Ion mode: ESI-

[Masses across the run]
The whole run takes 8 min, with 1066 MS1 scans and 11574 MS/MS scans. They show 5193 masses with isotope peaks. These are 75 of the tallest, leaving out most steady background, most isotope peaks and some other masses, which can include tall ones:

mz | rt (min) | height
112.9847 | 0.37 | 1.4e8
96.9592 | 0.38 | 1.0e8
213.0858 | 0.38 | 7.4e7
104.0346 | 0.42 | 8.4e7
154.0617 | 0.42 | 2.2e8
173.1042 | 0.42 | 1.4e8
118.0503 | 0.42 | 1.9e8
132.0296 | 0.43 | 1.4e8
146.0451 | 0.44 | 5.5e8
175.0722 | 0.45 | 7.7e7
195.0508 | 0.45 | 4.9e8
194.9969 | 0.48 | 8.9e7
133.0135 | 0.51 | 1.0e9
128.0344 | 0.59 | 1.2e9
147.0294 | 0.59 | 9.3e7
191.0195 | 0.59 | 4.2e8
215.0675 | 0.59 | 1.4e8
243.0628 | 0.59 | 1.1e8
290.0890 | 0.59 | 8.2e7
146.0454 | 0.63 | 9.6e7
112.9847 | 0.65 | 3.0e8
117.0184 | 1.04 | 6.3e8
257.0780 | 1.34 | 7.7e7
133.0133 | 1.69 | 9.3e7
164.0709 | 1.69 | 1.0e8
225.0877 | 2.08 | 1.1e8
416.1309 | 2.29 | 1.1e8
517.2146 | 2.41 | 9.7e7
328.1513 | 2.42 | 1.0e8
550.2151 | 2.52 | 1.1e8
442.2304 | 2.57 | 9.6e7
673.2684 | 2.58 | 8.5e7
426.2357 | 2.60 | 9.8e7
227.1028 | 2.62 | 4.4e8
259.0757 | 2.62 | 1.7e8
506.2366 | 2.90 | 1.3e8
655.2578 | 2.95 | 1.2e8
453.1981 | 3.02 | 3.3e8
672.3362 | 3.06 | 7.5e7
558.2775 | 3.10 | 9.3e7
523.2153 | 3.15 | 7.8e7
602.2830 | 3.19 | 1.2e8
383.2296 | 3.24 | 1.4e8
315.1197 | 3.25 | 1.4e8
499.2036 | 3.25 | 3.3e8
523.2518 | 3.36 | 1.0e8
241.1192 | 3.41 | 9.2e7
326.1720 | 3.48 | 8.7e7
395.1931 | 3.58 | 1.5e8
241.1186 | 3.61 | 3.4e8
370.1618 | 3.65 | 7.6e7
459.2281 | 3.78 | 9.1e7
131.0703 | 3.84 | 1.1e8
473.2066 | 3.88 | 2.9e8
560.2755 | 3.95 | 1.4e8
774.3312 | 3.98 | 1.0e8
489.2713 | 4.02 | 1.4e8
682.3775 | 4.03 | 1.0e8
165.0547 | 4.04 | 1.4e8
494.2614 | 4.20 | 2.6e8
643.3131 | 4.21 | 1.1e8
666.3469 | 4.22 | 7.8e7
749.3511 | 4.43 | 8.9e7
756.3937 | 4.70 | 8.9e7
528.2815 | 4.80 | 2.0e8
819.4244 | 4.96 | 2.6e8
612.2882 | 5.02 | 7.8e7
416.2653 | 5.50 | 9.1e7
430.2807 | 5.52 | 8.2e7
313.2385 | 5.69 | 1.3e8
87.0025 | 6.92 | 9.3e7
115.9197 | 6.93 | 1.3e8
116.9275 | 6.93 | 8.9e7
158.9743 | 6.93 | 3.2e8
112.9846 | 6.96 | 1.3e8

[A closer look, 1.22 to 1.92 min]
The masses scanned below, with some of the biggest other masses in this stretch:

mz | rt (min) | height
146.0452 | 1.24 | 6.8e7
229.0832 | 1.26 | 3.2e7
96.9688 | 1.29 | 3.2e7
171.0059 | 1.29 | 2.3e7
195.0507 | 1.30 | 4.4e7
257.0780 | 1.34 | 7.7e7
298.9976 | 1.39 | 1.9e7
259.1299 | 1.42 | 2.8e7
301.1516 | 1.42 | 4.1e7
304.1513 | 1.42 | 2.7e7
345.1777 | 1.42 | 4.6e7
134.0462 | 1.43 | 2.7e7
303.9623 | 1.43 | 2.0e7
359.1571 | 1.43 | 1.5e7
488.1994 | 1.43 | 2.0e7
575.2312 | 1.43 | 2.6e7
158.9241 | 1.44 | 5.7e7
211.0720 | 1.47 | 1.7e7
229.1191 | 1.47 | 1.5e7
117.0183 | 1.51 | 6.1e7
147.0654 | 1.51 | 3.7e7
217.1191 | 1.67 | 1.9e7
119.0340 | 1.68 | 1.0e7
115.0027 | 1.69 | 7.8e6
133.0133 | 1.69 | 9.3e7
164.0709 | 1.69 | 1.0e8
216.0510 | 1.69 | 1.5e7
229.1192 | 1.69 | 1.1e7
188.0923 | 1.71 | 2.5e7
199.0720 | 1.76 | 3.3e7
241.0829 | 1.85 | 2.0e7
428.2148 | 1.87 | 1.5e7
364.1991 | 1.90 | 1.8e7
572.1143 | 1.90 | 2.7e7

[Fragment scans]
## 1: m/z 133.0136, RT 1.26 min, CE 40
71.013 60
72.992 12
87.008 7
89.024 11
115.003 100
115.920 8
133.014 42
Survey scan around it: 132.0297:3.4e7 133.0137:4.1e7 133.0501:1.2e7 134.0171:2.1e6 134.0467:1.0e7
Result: [M-H]-, C4H6O5, O=C(O)CC(O)C(=O)O, Malic acid [level 2] Isomers are not excluded.
Annotated peaks: m/z 71.013 C3H3O2- loss of CH2O3; m/z 72.992 C2HO3- loss of C2H4O2; m/z 87.008 C3H3O3- loss of CH2O2; m/z 89.024 C3H5O3- loss of CO2; m/z 115.003 C4H3O4- loss of H2O; m/z 133.014 precursor

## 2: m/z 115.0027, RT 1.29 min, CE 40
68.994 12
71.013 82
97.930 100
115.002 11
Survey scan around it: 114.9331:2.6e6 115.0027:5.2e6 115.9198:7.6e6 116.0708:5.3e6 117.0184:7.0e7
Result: Elutes with scan 1, and the two masses fit one molecule, C4H6O5, as [M-H]- there and [M-H-H2O]- here. The ion is then C4H3O4-.

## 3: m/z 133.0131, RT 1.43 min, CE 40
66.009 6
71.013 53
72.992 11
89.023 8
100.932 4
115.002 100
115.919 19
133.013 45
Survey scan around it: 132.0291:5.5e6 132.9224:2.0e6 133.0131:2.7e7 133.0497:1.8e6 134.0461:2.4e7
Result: Level 2: Malic acid | C4H6O5 | [M-H]- | O=C(O)CC(O)C(=O)O.
Annotated peaks: m/z 71.013 C3H3O2- loss of CH2O3; m/z 72.992 C2HO3- loss of C2H4O2; m/z 89.023 C3H5O3- loss of CO2; m/z 115.002 C4H3O4- loss of H2O; m/z 133.013 precursor

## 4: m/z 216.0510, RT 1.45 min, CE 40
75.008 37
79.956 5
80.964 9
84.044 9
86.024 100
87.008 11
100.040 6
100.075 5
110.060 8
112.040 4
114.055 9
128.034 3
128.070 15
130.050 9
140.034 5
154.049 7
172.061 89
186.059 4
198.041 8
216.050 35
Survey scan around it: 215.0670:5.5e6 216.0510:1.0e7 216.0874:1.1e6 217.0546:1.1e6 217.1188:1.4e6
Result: Ion formula C8H10NO6-; adduct and structure open. (p = 1.00). Likely class: Carboxylic acids and derivatives.
Annotated peaks: m/z 75.008 C2H3O3- loss of C6H7NO3; m/z 84.044 C4H6NO- loss of C4H4O5; m/z 86.024 C3H4NO2- loss of C5H6O4; m/z 87.008 C3H3O3- loss of C5H7NO3; m/z 100.040 C4H6NO2- loss of C4H4O4; m/z 100.075 C5H10NO- loss of C3O5; m/z 110.060 C6H8NO- loss of C2H2O5; m/z 114.055 C5H8NO2- loss of C3H2O4; m/z 128.070 C6H10NO2- loss of C2O4; m/z 130.050 C5H8NO3- loss of C3H2O3; m/z 140.034 C6H6NO3- loss of C2H4O3; m/z 154.049 C7H8NO3- loss of CH2O3; m/z 172.061 C7H10NO4- loss of CO2; m/z 198.041 C8H8NO5- loss of H2O; m/z 216.050 precursor

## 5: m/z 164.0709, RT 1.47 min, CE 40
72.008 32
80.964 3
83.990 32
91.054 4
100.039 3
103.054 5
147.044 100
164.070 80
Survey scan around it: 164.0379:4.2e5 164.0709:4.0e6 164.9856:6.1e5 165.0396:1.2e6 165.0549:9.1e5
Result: C9H11NO2, seen as [M-H]-; assigned to Phenylalanine, NC(Cc1ccccc1)C(=O)O. (p = 0.94). Likely class: Carboxylic acids and derivatives.
Structure candidates for C9H11NO2 [M-H]-, most likely first: Phenylalanine, NC(Cc1ccccc1)C(=O)O (94%); other (6%)
Annotated peaks: m/z 72.008 C2H2NO2- loss of C7H8; m/z 103.054 C8H7- loss of CH3NO2; m/z 147.044 C9H7O2- loss of NH3; m/z 164.070 precursor

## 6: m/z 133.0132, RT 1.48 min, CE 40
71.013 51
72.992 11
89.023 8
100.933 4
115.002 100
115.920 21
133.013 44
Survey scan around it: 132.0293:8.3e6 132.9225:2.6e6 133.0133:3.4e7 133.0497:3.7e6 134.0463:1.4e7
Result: Neutral formula C4H6O5 ([M-H]-); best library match Malic acid, SMILES O=C(O)CC(O)C(=O)O. Regioisomers cannot be ruled out by MS2. Class: Organic acids and derivatives > Hydroxy acids and derivatives.
Annotated peaks: m/z 71.013 C3H3O2- loss of CH2O3; m/z 72.992 C2HO3- loss of C2H4O2; m/z 89.023 C3H5O3- loss of CO2; m/z 115.002 C4H3O4- loss of H2O; m/z 133.013 precursor

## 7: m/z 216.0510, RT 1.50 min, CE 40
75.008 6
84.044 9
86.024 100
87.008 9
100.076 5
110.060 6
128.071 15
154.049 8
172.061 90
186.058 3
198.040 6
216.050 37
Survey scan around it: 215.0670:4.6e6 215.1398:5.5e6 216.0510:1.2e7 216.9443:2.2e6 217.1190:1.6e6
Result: Ion formula C8H10NO6-; adduct and structure open. (p = 1.00). Likely class: Carboxylic acids and derivatives.
Annotated peaks: m/z 75.008 C2H3O3- loss of C6H7NO3; m/z 84.044 C4H6NO- loss of C4H4O5; m/z 86.024 C3H4NO2- loss of C5H6O4; m/z 87.008 C3H3O3- loss of C5H7NO3; m/z 100.076 C5H10NO- loss of C3O5; m/z 110.060 C6H8NO- loss of C2H2O5; m/z 128.071 C6H10NO2- loss of C2O4; m/z 154.049 C7H8NO3- loss of CH2O3; m/z 172.061 C7H10NO4- loss of CO2; m/z 198.040 C8H8NO5- loss of H2O; m/z 216.050 precursor

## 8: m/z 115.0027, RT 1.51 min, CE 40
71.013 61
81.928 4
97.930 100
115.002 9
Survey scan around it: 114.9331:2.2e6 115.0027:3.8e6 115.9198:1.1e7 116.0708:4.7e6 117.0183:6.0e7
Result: This mass peaks at the same time as that of scan 1, and the two masses fit one molecule, C4H6O5, as [M-H]- there and [M-H-H2O]- here. That would make the ion C4H3O4-.

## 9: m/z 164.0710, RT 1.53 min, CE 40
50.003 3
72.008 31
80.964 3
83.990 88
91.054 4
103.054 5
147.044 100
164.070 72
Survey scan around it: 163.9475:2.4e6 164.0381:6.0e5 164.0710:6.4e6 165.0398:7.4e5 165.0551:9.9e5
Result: C9H11NO2, seen as [M-H]-; assigned to Phenylalanine, NC(Cc1ccccc1)C(=O)O. (p = 0.91). Likely class: Carboxylic acids and derivatives.
Structure candidates for C9H11NO2 [M-H]-, most likely first: Phenylalanine, NC(Cc1ccccc1)C(=O)O (91%); other (9%)
Annotated peaks: m/z 72.008 C2H2NO2- loss of C7H8; m/z 103.054 C8H7- loss of CH3NO2; m/z 147.044 C9H7O2- loss of NH3; m/z 164.070 precursor

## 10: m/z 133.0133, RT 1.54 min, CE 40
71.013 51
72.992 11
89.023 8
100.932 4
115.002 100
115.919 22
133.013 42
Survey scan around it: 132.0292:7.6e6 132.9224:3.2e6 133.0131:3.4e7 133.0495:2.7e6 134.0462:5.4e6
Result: Level 2: Malic acid | C4H6O5 | [M-H]- | O=C(O)CC(O)C(=O)O. (Organic acids and derivatives / Hydroxy acids and derivatives).
Annotated peaks: m/z 71.013 C3H3O2- loss of CH2O3; m/z 72.992 C2HO3- loss of C2H4O2; m/z 89.023 C3H5O3- loss of CO2; m/z 115.002 C4H3O4- loss of H2O; m/z 133.013 precursor

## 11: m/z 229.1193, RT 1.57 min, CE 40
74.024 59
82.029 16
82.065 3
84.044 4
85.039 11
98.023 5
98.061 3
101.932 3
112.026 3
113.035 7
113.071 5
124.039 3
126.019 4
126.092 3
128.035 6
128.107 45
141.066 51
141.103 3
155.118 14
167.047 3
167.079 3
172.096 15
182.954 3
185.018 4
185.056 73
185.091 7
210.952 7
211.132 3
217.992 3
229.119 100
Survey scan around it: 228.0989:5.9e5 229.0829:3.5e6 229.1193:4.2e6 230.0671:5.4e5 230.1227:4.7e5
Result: Likely formula C10H18N2O4 ([M-H]-, ion C10H17N2O4-). (p = 0.85) The spectrum may be mixed.
Annotated peaks: m/z 74.024 C2H4NO2- loss of C8H13NO2; m/z 82.029 C4H4NO- loss of C6H13NO3; m/z 82.065 C5H8N- loss of C5H9NO4; m/z 84.044 C4H6NO- loss of C6H11NO3; m/z 85.039 C3H5N2O- loss of C7H12O3; m/z 98.023 C4H4NO2- loss of C6H13NO2; m/z 113.035 C4H5N2O2- loss of C6H12O2; m/z 113.071 C5H9N2O- loss of C5H8O3; m/z 124.039 C6H6NO2- loss of C4H11NO2; m/z 126.019 C5H4NO3- loss of C5H13NO; m/z 126.092 C7H12NO- loss of C3H5NO3; m/z 128.035 C5H6NO3- loss of C5H11NO; m/z 128.107 C7H14NO- loss of C3H3NO3; m/z 141.066 C6H9N2O2- loss of C4H8O2; m/z 155.118 C8H15N2O- loss of C2H2O3; m/z 172.096 C8H14NO3- loss of C2H3NO; m/z 185.056 C7H9N2O4- loss of C3H8; m/z 185.091 C8H13N2O3- loss of C2H4O; m/z 229.119 precursor

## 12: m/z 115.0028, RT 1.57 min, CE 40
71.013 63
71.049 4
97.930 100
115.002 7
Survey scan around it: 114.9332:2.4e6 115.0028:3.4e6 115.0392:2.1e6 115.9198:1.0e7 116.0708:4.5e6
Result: This mass peaks at the same time as that of scan 1, and together they fit one molecule, C4H6O5, as [M-H]- there and [M-H-H2O]- here. The ion is then C4H3O4-.

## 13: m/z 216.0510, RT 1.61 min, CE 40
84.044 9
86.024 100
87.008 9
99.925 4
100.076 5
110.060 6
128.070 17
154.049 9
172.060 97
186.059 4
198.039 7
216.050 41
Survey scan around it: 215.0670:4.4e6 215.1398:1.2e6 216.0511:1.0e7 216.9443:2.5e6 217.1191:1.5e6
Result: Likely formula C8H11NO6 ([M-H]-, ion C8H10NO6-). (p = 0.98). Likely class: Carboxylic acids and derivatives.
Structure candidates for C8H11NO6 [M-H]-, most likely first: 2-(2-oxopropanoylamino)pentanedioic acid, CC(=O)C(=O)NC(CCC(=O)O)C(=O)O (34%); O=C(O)CCCNC(=O)C(=O)CC(=O)O (in silico) (13%); other (53%)
Annotated peaks: m/z 84.044 C4H6NO- loss of C4H4O5; m/z 86.024 C3H4NO2- loss of C5H6O4; m/z 87.008 C3H3O3- loss of C5H7NO3; m/z 100.076 C5H10NO- loss of C3O5; m/z 110.060 C6H8NO- loss of C2H2O5; m/z 128.070 C6H10NO2- loss of C2O4; m/z 154.049 C7H8NO3- loss of CH2O3; m/z 172.060 C7H10NO4- loss of CO2; m/z 198.039 C8H8NO5- loss of H2O; m/z 216.050 precursor

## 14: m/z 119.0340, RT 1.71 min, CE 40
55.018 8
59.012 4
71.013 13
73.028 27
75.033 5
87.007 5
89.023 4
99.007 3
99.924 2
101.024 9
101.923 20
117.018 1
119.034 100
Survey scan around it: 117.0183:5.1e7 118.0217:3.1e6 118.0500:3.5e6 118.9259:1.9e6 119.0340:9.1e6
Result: Best ion formula, uncertain: C4H7O4-. The call may need more than this one scan. (p = 0.71).
Annotated peaks: m/z 55.018 C3H3O- loss of CH2O2 + H2O; m/z 59.012 C2H3O2- loss of C2H4O2; m/z 71.013 C3H3O2- loss of CH4O2; m/z 73.028 C3H5O2- loss of CH2O2; m/z 87.007 C3H3O3- loss of CH4O; m/z 89.023 C3H5O3- loss of CH2O; m/z 101.024 C4H5O3- loss of H2O; m/z 119.034 precursor

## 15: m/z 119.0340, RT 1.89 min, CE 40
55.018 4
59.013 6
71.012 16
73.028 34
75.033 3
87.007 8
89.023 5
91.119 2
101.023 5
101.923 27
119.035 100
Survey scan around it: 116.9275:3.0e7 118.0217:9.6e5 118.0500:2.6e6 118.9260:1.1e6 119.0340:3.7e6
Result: Ion formula C4H7O4-; adduct and structure open. (p = 0.92).
Annotated peaks: m/z 55.018 C3H3O- loss of CH2O2 + H2O; m/z 59.013 C2H3O2- loss of C2H4O2; m/z 71.012 C3H3O2- loss of CH4O2; m/z 73.028 C3H5O2- loss of CH2O2; m/z 87.007 C3H3O3- loss of CH4O; m/z 89.023 C3H5O3- loss of CH2O; m/z 101.023 C4H5O3- loss of H2O; m/z 119.035 precursor

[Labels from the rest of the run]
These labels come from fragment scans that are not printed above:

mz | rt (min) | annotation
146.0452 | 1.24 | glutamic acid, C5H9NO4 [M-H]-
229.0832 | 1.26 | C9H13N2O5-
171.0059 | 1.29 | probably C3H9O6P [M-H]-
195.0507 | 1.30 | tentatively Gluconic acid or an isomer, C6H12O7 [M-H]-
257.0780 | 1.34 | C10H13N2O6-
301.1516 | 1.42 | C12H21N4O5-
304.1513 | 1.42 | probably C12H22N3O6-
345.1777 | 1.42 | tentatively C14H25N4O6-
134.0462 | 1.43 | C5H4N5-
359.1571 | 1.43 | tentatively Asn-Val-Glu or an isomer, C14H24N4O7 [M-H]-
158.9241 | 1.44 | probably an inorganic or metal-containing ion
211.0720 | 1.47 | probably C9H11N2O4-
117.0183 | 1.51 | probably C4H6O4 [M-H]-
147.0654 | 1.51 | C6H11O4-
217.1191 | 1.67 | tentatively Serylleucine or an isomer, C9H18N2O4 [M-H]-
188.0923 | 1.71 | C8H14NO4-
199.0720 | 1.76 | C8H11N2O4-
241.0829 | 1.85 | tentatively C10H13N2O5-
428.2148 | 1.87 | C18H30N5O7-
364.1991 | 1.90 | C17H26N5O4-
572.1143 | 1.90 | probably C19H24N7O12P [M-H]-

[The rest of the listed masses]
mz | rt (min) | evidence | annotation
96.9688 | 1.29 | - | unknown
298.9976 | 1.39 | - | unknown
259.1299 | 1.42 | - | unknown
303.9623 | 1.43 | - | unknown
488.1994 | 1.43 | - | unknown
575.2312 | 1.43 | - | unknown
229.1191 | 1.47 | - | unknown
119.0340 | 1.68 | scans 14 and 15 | tentatively C4H7O4-
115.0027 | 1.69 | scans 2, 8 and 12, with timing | probably [M-H-H2O]- of the molecule that gives 133.0133 (putatively Malic acid)
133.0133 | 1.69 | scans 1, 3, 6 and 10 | putatively Malic acid, C4H6O5 [M-H]-
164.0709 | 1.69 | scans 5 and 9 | Phenylalanine, C9H11NO2 [M-H]-
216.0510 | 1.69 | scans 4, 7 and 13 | probably C8H11NO6 [M-H]-
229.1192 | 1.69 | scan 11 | probably C10H18N2O4 [M-H]- (the spectrum may be mixed)

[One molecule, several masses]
- At 1.69 min, 2 masses probably come from one molecule, putatively Malic acid (C4H6O5): 133.0133 [M-H]- and 115.0027 [M-H-H2O]-.